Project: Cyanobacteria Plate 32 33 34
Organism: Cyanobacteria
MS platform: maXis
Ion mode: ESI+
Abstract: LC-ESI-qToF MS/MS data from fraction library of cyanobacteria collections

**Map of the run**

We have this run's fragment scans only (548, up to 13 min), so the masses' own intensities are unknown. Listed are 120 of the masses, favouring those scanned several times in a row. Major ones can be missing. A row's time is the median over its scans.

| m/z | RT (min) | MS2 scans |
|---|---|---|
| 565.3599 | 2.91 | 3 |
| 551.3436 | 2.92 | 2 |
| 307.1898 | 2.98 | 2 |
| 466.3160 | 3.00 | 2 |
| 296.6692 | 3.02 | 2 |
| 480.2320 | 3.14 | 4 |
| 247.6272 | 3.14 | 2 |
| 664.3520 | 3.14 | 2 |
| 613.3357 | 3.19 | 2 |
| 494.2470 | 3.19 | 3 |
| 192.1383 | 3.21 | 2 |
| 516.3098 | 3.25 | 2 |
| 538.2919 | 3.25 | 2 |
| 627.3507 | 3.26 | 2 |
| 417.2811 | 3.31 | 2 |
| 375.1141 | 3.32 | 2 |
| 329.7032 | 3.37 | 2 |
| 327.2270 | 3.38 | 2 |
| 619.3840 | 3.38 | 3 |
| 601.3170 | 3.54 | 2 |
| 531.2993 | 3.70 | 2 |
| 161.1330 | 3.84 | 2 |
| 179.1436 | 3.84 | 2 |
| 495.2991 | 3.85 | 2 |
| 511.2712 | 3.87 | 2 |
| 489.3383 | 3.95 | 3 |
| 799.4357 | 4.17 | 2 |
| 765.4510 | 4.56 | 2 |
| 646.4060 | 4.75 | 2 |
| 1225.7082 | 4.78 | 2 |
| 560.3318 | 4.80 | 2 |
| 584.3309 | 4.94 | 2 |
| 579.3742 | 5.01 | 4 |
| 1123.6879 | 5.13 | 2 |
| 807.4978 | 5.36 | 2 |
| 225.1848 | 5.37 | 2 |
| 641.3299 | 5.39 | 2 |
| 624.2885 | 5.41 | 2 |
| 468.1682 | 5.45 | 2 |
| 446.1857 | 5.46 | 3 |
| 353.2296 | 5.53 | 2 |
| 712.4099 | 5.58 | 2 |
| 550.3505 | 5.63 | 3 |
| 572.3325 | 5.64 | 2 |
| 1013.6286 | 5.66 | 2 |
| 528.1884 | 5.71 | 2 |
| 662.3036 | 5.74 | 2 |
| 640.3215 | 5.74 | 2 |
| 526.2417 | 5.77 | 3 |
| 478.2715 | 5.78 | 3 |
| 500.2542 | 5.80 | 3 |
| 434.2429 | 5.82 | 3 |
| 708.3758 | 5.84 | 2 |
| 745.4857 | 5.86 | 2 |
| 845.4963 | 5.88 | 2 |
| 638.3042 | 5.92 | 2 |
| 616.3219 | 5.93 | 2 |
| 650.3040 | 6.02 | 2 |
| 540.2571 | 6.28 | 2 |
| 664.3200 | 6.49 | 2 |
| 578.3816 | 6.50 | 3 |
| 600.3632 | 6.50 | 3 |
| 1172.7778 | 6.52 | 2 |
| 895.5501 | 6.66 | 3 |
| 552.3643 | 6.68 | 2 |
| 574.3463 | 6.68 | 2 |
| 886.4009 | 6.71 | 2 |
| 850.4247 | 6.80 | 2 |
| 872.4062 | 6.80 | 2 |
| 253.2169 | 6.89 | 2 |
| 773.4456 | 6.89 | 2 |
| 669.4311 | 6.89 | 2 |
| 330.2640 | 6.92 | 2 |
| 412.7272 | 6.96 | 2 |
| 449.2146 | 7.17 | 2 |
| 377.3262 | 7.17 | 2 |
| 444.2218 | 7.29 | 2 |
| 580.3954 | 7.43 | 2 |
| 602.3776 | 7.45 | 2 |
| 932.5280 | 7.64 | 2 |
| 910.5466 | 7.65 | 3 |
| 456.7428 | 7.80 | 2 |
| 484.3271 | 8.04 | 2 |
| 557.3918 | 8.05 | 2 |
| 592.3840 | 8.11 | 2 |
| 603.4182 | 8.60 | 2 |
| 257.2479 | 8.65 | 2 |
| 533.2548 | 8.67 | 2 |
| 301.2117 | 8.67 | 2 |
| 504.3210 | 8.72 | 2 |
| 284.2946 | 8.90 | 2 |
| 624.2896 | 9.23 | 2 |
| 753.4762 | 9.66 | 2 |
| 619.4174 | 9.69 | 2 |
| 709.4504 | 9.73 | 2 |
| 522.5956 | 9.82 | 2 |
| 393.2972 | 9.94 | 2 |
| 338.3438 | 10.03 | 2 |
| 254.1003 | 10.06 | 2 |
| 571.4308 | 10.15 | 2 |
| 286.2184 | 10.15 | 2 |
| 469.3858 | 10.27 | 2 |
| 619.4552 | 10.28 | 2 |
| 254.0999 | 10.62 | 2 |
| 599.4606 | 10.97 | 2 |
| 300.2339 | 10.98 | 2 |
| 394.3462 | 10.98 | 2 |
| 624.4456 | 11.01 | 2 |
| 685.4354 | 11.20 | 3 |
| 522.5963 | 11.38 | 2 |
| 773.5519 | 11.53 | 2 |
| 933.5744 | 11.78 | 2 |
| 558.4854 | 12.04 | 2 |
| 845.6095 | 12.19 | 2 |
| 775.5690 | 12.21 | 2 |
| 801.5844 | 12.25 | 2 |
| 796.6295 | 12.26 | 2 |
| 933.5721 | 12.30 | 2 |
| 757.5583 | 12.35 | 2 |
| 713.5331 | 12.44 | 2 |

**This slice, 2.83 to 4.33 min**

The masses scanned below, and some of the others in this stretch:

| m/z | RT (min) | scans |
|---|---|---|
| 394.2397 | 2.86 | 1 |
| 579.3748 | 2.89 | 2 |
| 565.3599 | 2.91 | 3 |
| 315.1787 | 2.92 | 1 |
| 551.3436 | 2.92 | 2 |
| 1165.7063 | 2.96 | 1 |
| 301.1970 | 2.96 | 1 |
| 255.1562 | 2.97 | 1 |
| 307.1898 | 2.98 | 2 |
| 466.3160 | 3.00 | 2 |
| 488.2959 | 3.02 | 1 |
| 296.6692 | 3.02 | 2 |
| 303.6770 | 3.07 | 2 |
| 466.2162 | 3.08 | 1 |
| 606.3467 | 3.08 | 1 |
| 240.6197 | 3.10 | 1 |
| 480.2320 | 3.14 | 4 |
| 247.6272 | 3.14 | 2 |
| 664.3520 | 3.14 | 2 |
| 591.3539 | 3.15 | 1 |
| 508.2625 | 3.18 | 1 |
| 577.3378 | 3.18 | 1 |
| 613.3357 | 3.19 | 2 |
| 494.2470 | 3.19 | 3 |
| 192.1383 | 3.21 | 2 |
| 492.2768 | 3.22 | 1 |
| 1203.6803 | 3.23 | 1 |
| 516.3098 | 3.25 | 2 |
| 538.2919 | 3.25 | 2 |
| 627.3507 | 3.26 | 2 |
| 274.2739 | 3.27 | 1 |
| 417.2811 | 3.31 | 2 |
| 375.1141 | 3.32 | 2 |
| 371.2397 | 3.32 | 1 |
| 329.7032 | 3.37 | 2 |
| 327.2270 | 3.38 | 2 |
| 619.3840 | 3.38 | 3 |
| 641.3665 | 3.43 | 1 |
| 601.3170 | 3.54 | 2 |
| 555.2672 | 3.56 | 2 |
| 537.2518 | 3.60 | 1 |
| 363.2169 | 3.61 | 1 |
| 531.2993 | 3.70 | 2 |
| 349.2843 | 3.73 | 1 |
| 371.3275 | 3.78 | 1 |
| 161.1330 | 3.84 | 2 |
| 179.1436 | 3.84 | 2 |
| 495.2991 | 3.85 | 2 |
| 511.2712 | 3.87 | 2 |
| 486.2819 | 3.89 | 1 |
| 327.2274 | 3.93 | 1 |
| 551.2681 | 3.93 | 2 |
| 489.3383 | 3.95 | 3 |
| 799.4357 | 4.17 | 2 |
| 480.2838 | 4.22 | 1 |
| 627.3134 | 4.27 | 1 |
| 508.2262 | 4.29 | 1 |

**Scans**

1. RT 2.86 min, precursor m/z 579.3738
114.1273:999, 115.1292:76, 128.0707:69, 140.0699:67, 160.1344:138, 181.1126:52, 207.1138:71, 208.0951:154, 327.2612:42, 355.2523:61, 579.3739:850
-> Ion C30H51N4O7+, likely [M+H]+ of C30H50N4O7; structure open. Class: Peptidomimetics.
Peak assignments: 579.3739 C30H51N4O7+ (precursor); 207.1138 C11H15N2O2+; 140.0699 C7H10NO2+; 128.0707 C6H10NO2+; 114.1273 C7H16N+

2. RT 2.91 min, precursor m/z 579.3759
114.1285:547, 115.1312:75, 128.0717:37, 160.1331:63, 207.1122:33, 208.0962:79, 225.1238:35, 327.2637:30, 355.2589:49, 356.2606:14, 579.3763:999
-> Ion C30H51N4O7+, likely [M+H]+ of C30H50N4O7; structure open. Class: Peptidomimetics.
Peak assignments: 579.3763 C30H51N4O7+ (precursor); 355.2589 C19H35N2O4+; 327.2637 C18H35N2O3+; 225.1238 C11H17N2O3+; 208.0962 C11H14NO3+; 207.1122 C11H15N2O2+; 160.1331 C8H18NO2+; 114.1285 C7H16N+

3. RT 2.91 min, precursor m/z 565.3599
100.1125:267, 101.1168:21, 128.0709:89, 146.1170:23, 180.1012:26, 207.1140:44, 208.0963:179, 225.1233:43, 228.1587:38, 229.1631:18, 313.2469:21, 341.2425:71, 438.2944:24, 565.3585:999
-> By mass alone: 100.1125 C6H14N+.

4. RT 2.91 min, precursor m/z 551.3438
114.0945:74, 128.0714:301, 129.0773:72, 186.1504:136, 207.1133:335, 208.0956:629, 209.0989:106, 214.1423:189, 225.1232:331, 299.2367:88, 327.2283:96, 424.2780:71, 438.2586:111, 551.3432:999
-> By mass alone: 128.0714 C6H10NO2+.

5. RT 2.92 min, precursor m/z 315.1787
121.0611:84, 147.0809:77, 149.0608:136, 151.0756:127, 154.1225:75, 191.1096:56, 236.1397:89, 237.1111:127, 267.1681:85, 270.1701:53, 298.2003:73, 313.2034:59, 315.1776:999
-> Best ion formula, uncertain: C14H28NaO6+. A better scan would help confirm this.

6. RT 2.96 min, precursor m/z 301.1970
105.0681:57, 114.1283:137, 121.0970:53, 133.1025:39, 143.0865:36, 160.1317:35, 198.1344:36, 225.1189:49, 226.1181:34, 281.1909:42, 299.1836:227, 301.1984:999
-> Losses from the precursor: HF to 281.1909. By mass alone: 143.0865 C11H11+, 121.0970 C4H13N2O2+, 114.1283 C7H16N+.

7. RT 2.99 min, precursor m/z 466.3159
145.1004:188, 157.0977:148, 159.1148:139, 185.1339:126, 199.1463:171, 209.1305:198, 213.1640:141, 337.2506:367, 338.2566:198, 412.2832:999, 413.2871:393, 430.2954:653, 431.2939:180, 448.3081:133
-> [M+H]+ of C26H43NO6, probably glycocholic acid, CC(CCC(=O)NCC(=O)O)C1CCC2C3C(O)CC4CC(O)CCC4(C)C3CC(O)C12C. Class: Steroids and steroid derivatives.
Peak assignments: 448.3081 C26H42NO5+ loss of H2O; 430.2954 C26H40NO4+ loss of 2 H2O; 412.2832 C26H38NO3+ loss of 3 H2O; 337.2506 C24H33O+; 213.1640 C16H21+; 145.1004 C11H13+
Possible structures for C26H43NO6 [M+H]+ (probability): glycocholic acid, CC(CCC(=O)NCC(=O)O)C1CCC2C3C(O)CC4CC(O)CCC4(C)C3CC(O)C12C: 88%; something else: 12%

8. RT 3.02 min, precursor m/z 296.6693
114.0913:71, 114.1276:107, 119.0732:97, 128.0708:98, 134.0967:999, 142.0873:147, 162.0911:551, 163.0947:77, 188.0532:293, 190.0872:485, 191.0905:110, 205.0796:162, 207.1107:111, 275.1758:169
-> Unknown.

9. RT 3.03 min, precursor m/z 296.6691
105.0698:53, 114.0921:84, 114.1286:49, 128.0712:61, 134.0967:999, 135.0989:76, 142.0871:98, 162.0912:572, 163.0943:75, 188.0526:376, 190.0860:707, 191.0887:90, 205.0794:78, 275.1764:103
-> No confident match or formula.

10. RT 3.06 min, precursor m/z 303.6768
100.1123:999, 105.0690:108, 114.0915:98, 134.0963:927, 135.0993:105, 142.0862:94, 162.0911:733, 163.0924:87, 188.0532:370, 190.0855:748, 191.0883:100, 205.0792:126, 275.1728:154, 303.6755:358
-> By mass alone: 100.1123 C6H14N+.

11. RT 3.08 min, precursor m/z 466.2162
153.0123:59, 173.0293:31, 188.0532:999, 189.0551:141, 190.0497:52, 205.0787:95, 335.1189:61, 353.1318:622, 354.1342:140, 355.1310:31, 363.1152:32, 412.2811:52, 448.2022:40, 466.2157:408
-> Best ion formula, uncertain: C26H32N3O3S+.
Peak assignments: 466.2157 C26H32N3O3S+ (precursor); 448.2022 C26H30N3O2S+ loss of H2O; 353.1318 C20H21N2O2S+; 335.1189 C20H19N2OS+; 205.0787 C11H13N2S+; 190.0497 C10H8NO3+; 188.0532 C11H10NS+; 153.0123 C6H5N2OS+
Possible structures for C26H31N3O3S [M+H]+ (probability): Cc1ncsc1-c1ccc(CNC(C)(O)C2CC(O)CN2C(=O)C(C)c2ccccc2)cc1: 13%; something else: 87%

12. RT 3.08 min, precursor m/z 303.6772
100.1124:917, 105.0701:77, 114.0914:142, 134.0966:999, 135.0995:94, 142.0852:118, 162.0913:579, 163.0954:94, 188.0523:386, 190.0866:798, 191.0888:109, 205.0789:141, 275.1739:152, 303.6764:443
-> By mass alone: 100.1124 C6H14N+.

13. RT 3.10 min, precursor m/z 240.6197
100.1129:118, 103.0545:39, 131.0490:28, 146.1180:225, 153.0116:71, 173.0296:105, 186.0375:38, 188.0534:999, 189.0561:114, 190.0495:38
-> No confident match or formula.

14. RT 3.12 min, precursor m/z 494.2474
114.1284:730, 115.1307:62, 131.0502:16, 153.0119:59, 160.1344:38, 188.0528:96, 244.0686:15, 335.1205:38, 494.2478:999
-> By mass alone: 114.1284 C7H16N+. Tentative formulas, best first: C28H36N3O3S+ 0.09.

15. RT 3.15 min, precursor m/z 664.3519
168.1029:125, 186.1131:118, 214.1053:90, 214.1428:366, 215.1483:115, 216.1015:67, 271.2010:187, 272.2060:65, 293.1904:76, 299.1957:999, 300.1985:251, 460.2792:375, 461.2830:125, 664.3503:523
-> By mass alone: 168.1029 C9H14NO2+.

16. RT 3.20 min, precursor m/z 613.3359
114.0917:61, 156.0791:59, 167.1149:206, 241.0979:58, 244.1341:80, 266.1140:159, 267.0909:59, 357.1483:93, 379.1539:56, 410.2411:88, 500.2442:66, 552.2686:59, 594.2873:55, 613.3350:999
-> By mass alone: 114.0917 C6H12NO+.

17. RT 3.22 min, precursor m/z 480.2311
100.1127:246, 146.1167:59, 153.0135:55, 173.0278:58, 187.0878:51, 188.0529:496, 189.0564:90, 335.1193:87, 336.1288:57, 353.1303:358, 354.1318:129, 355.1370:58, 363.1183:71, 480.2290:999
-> By mass alone: 100.1127 C6H14N+. Tentative formulas, best first: C21H35N3NaO8+ 0.09.

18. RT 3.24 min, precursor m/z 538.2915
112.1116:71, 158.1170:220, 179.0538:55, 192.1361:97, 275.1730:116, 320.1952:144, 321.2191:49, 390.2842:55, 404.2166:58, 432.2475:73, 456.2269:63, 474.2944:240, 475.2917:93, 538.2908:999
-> Likely Carmaphycin A, CCCCCC(=O)NC(C(=O)NC(CC[S+](C)[O-])C(=O)NC(CC(C)C)C(=O)C1(C)CO1)C(C)C or a close isomer (C25H45N3O6S, [M+Na]+). Class: Carboxylic acids and derivatives.
Peak assignments: 538.2908 C25H45N3NaO6S+ (precursor); 475.2917 C25H42NNaO6+•; 275.1730 C14H24N2NaO2+; 192.1361 C10H19NNaO+; 158.1170 C8H16NO2+; 112.1116 C7H14N+

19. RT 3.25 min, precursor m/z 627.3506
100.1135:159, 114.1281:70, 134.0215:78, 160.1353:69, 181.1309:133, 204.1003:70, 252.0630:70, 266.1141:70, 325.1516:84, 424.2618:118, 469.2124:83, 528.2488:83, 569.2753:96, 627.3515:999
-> Best ion formula, uncertain: C35H48N4NaO5+. This ion alone may not settle the call.
Peak assignments: 627.3515 C35H48N4NaO5+ (precursor); 569.2753 C31H38N4NaO5+ loss of C4H10; 528.2488 C29H35N3NaO5+ loss of C6H13N; 181.1309 C8H18N2NaO+; 134.0215 C5H5NNaO2+; 114.1281 C7H16N+

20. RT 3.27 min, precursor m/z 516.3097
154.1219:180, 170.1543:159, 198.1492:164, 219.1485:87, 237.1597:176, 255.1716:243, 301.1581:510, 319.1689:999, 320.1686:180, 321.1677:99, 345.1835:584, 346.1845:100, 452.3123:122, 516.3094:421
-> Elutes with scan 18, and the two masses fit one molecule, C25H45N3O6S, as [M+Na]+ there and [M+H]+ here. So this ion is probably C25H46N3O6S+.
Peak assignments: 516.3094 C25H46N3O6S+ (precursor); 345.1835 C16H29N2O4S+; 321.1677 C18H25O5+; 319.1689 C14H27N2O4S+; 301.1581 C14H25N2O3S+; 255.1716 C13H23N2O3+; 237.1597 C13H21N2O2+; 219.1485 C13H19N2O+; 198.1492 C11H20NO2+; 170.1543 C10H20NO+; 154.1219 C9H16NO+
Possible structures for C25H45N3O6S [M+H]+ (probability): Carmaphycin A, CCCCCC(=O)NC(C(=O)NC(CC[S+](C)[O-])C(=O)NC(CC(C)C)C(=O)C1(C)CO1)C(C)C: 24%; something else: 76%

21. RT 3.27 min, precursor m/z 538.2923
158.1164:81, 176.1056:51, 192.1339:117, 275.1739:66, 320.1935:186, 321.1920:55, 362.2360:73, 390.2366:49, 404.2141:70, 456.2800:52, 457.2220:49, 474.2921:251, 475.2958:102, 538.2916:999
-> [M+Na]+ of C25H45N3O6S. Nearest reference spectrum Carmaphycin A, CCCCCC(=O)NC(C(=O)NC(CCS(C)=O)C(=O)NC(CC(C)C)C(=O)C1(C)CO1)C(C)C; the fit is partial, so an isomer is as likely.
Peak assignments: 538.2916 C25H45N3NaO6S+ (precursor); 474.2921 C24H41N3NaO5+ loss of CH4OS; 390.2366 C19H33N3NaO4+; 320.1935 C15H27N3NaO3+; 192.1339 C7H18N3O3+; 176.1056 C9H15NNaO+

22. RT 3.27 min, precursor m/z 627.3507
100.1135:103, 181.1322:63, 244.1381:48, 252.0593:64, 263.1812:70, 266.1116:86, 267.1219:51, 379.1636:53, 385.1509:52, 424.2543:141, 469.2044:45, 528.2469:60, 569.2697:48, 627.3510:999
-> [M+Na]+ of C35H48N4O5; a weak lead is Belamide A, COC1=CC(=O)N(C(=O)C(Cc2ccccc2)N(C)C(=O)C(C(C)C)N(C)C(=O)C(C(C)C)N(C)C)C1Cc1ccccc1 or something close to it. This ion alone may not settle the call.
Peak assignments: 627.3510 C35H48N4NaO5+ (precursor); 569.2697 C31H38N4NaO5+ loss of C4H10; 528.2469 C29H35N3NaO5+ loss of C6H13N; 424.2543 C23H35N3NaO3+; 252.0593 C8H11N3NaO5+

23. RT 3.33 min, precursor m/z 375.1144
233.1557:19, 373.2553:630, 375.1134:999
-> Best ion formula, uncertain: C20H20N2NaO2S+. This ion alone may not settle the call.

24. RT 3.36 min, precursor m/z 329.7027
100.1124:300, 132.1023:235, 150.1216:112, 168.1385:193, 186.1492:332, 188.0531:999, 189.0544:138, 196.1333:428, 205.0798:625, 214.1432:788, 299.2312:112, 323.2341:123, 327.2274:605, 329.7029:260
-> By mass alone: 100.1124 C6H14N+.

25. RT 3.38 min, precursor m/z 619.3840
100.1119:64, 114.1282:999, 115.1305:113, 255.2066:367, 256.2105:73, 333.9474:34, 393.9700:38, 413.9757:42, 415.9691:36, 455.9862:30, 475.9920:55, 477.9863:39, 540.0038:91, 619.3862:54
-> By mass alone: 114.1282 C7H16N+, 100.1119 C6H14N+.

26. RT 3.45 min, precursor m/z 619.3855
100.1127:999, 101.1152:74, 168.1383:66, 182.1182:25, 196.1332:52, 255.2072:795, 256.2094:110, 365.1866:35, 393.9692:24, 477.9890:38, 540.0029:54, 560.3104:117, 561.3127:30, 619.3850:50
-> Losses from the precursor: C3H9N to 560.3104. By mass alone: 100.1127 C6H14N+.

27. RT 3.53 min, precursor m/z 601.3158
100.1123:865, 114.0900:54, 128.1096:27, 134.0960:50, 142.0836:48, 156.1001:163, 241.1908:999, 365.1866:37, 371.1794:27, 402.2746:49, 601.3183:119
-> By mass alone: 134.0960 C9H12N+, 100.1123 C6H14N+.

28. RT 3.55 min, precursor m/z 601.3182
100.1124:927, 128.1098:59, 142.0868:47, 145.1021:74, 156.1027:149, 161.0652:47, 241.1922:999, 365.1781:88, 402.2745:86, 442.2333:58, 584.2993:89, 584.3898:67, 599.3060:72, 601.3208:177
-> By mass alone: 156.1027 C8H14NO2+, 145.1021 C11H13+, 100.1124 C6H14N+.

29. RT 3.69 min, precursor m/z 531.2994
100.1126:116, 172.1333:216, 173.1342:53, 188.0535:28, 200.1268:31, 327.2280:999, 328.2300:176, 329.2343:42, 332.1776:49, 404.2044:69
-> Best ion formula, uncertain: C28H43N4O4S+.
Peak assignments: 404.2044 C26H30NOS+; 332.1776 C18H26N3OS+; 327.2280 C17H31N2O4+; 172.1333 C9H18NO2+; 100.1126 C6H14N+

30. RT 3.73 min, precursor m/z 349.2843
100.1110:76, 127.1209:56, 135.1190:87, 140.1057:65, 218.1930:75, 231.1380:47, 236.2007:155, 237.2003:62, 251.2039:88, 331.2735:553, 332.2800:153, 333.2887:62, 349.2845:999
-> Best ion formula, uncertain: C21H37N2O2+.
Peak assignments: 349.2845 C21H37N2O2+ (precursor); 332.2800 C21H36N2O+•; 331.2735 C21H35N2O+ loss of H2O; 236.2007 C15H26NO+; 100.1110 C6H14N+

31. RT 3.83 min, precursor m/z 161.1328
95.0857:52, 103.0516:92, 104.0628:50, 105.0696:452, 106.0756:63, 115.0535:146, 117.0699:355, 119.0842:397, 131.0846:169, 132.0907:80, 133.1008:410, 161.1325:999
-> The ion is C12H17+.
Peak assignments: 161.1325 C12H17+ (precursor); 133.1008 C10H13+ loss of C2H4; 131.0846 C10H11+ loss of C2H6; 117.0699 C9H9+ loss of C3H8; 105.0696 C8H9+ loss of C4H8; 104.0628 C8H8+•; 95.0857 C7H11+ loss of C5H6
Possible structures for C12H18O [M+H-H2O]+ (probability): 1-ethenyl-2-methyl-5-prop-1-en-2-ylcyclohex-2-en-1-ol, C=CC1(O)CC(C(=C)C)CC=C1C: 19%; something else: 81%

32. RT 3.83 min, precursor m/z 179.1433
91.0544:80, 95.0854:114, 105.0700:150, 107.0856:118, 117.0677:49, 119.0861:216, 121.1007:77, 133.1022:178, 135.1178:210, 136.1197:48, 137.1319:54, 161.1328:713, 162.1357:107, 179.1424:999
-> The ion is C12H19O+.
Peak assignments: 179.1424 C12H19O+ (precursor); 161.1328 C12H17+ loss of H2O; 137.1319 C10H17+ loss of C2H2O; 135.1178 C10H15+ loss of C2H4O; 121.1007 C9H13+ loss of C3H6O; 119.0861 C9H11+ loss of C3H8O; 107.0856 C8H11+ loss of C4H8O; 105.0700 C8H9+ loss of C4H10O; 95.0854 C7H11+ loss of C5H8O; 91.0544 C7H7+ loss of C5H12O

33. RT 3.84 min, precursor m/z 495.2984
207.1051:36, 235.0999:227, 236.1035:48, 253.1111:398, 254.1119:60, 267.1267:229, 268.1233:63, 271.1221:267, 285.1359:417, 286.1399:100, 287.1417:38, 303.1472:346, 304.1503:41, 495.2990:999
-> Unassigned.

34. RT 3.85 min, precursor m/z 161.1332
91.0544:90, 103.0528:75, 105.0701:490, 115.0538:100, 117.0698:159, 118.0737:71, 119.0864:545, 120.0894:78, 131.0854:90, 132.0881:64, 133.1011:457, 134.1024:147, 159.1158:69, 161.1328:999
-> The ion is C12H17+.
Peak assignments: 161.1328 C12H17+ (precursor); 133.1011 C10H13+ loss of C2H4; 131.0854 C10H11+ loss of C2H6; 119.0864 C9H11+ loss of C3H6; 117.0698 C9H9+ loss of C3H8; 105.0701 C8H9+ loss of C4H8; 91.0544 C7H7+ loss of C5H10
Possible structures for C12H18O [M+H-H2O]+ (probability): 1-ethenyl-2-methyl-5-prop-1-en-2-ylcyclohex-2-en-1-ol, C=CC1(O)CC(C(=C)C)CC=C1C: 12%; CC1(C)C2CC=C(C3(O)CC3)C1C2: 7%; 3-(6,6-dimethyl-2-bicyclo[3.1.1]hept-2-enyl)prop-2-en-1-ol, CC1(C)C2CC=C(C=CCO)C1C2: 4%; 4,7-dimethyl-2,3,4,4a,5,6-hexahydronaphthalen-2-ol, CC1=CC2=CC(O)CC(C)C2CC1: 3%; something else: 74%

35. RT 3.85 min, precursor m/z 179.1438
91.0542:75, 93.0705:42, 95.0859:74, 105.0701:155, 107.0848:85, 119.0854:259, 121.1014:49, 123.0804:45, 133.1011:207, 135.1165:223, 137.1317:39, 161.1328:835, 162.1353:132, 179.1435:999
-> The ion is C12H19O+.
Peak assignments: 179.1435 C12H19O+ (precursor); 161.1328 C12H17+ loss of H2O; 137.1317 C10H17+ loss of C2H2O; 135.1165 C10H15+ loss of C2H4O; 133.1011 C10H13+ loss of C2H6O; 123.0804 C8H11O+ loss of C4H8; 121.1014 C9H13+ loss of C3H6O; 119.0854 C9H11+ loss of C3H8O; 107.0848 C8H11+ loss of C4H8O; 105.0701 C8H9+ loss of C4H10O; 95.0859 C7H11+ loss of C5H8O; 93.0705 C7H9+ loss of C5H10O; 91.0542 C7H7+ loss of C5H12O

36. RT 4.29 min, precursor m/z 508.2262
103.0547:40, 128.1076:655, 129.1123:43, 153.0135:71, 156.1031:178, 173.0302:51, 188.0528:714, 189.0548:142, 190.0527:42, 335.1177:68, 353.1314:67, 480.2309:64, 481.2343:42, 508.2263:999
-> By mass alone: 128.1076 C7H14NO+, 103.0547 C8H7+.

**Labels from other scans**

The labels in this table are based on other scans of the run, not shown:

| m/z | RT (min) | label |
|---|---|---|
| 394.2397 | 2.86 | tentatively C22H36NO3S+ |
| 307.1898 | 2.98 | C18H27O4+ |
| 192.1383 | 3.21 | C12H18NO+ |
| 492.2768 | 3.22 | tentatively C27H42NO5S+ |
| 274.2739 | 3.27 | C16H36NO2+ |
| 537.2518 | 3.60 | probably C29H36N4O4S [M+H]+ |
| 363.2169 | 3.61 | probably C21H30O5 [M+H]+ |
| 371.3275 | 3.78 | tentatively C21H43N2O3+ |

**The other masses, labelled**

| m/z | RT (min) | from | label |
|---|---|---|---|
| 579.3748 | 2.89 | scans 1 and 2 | probably C30H50N4O7 [M+H]+ |
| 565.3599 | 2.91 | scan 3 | unassigned |
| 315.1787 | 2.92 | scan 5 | tentatively C14H28NaO6+ |
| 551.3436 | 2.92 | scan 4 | unassigned |
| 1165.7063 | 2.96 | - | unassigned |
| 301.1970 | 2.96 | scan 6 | unassigned |
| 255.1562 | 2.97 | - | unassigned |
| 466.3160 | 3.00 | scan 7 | likely glycocholic acid, C26H43NO6 [M+H]+ |
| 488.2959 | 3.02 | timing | probably [M+Na]+ of the molecule that gives 466.3160 (likely glycocholic acid) |
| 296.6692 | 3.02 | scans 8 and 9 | unassigned |
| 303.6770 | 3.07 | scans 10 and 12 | unassigned |
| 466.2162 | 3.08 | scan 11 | tentatively C26H32N3O3S+ |
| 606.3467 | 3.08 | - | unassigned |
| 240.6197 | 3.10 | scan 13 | unassigned |
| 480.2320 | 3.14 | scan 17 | unassigned |
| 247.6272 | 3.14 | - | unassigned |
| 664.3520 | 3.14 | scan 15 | unassigned |
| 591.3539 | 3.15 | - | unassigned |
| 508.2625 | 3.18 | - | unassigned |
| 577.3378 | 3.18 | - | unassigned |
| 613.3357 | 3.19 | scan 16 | unassigned |
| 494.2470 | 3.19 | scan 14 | unassigned |
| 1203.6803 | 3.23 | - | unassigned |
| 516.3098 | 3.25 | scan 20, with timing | probably [M+H]+ of the molecule that gives 538.2919 (likely Carmaphycin A or an isomer) |
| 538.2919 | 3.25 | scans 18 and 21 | likely Carmaphycin A or an isomer, C25H45N3O6S [M+Na]+ |
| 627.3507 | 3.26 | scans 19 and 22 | tentatively Belamide A or an isomer, C35H48N4O5 [M+Na]+ |
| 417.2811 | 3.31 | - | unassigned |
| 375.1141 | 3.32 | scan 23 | tentatively C20H20N2NaO2S+ |
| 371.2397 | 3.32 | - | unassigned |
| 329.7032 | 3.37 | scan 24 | unassigned |
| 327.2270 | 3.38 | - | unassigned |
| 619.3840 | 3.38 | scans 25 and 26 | unassigned |
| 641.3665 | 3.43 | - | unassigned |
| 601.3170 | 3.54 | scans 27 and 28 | unassigned |
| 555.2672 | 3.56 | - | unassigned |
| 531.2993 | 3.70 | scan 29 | tentatively C28H43N4O4S+ |
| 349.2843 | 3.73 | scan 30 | tentatively C21H37N2O2+ |
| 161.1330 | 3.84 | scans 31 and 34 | C12H17+ |
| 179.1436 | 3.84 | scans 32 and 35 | C12H19O+ |
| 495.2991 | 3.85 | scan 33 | unassigned |
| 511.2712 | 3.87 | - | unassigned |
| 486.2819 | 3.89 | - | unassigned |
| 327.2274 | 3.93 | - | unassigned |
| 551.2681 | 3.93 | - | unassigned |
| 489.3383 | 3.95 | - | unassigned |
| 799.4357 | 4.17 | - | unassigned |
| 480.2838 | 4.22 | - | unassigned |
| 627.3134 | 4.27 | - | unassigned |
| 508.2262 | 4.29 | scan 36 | unassigned |

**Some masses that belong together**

- At 3.00 min, 2 masses probably come from one molecule, likely glycocholic acid (C26H43NO6): 466.3160 [M+H]+ and 488.2959 [M+Na]+.
- At 3.25 min, 2 masses probably come from one molecule, likely Carmaphycin A or an isomer (C25H45N3O6S): 538.2919 [M+Na]+ and 516.3098 [M+H]+.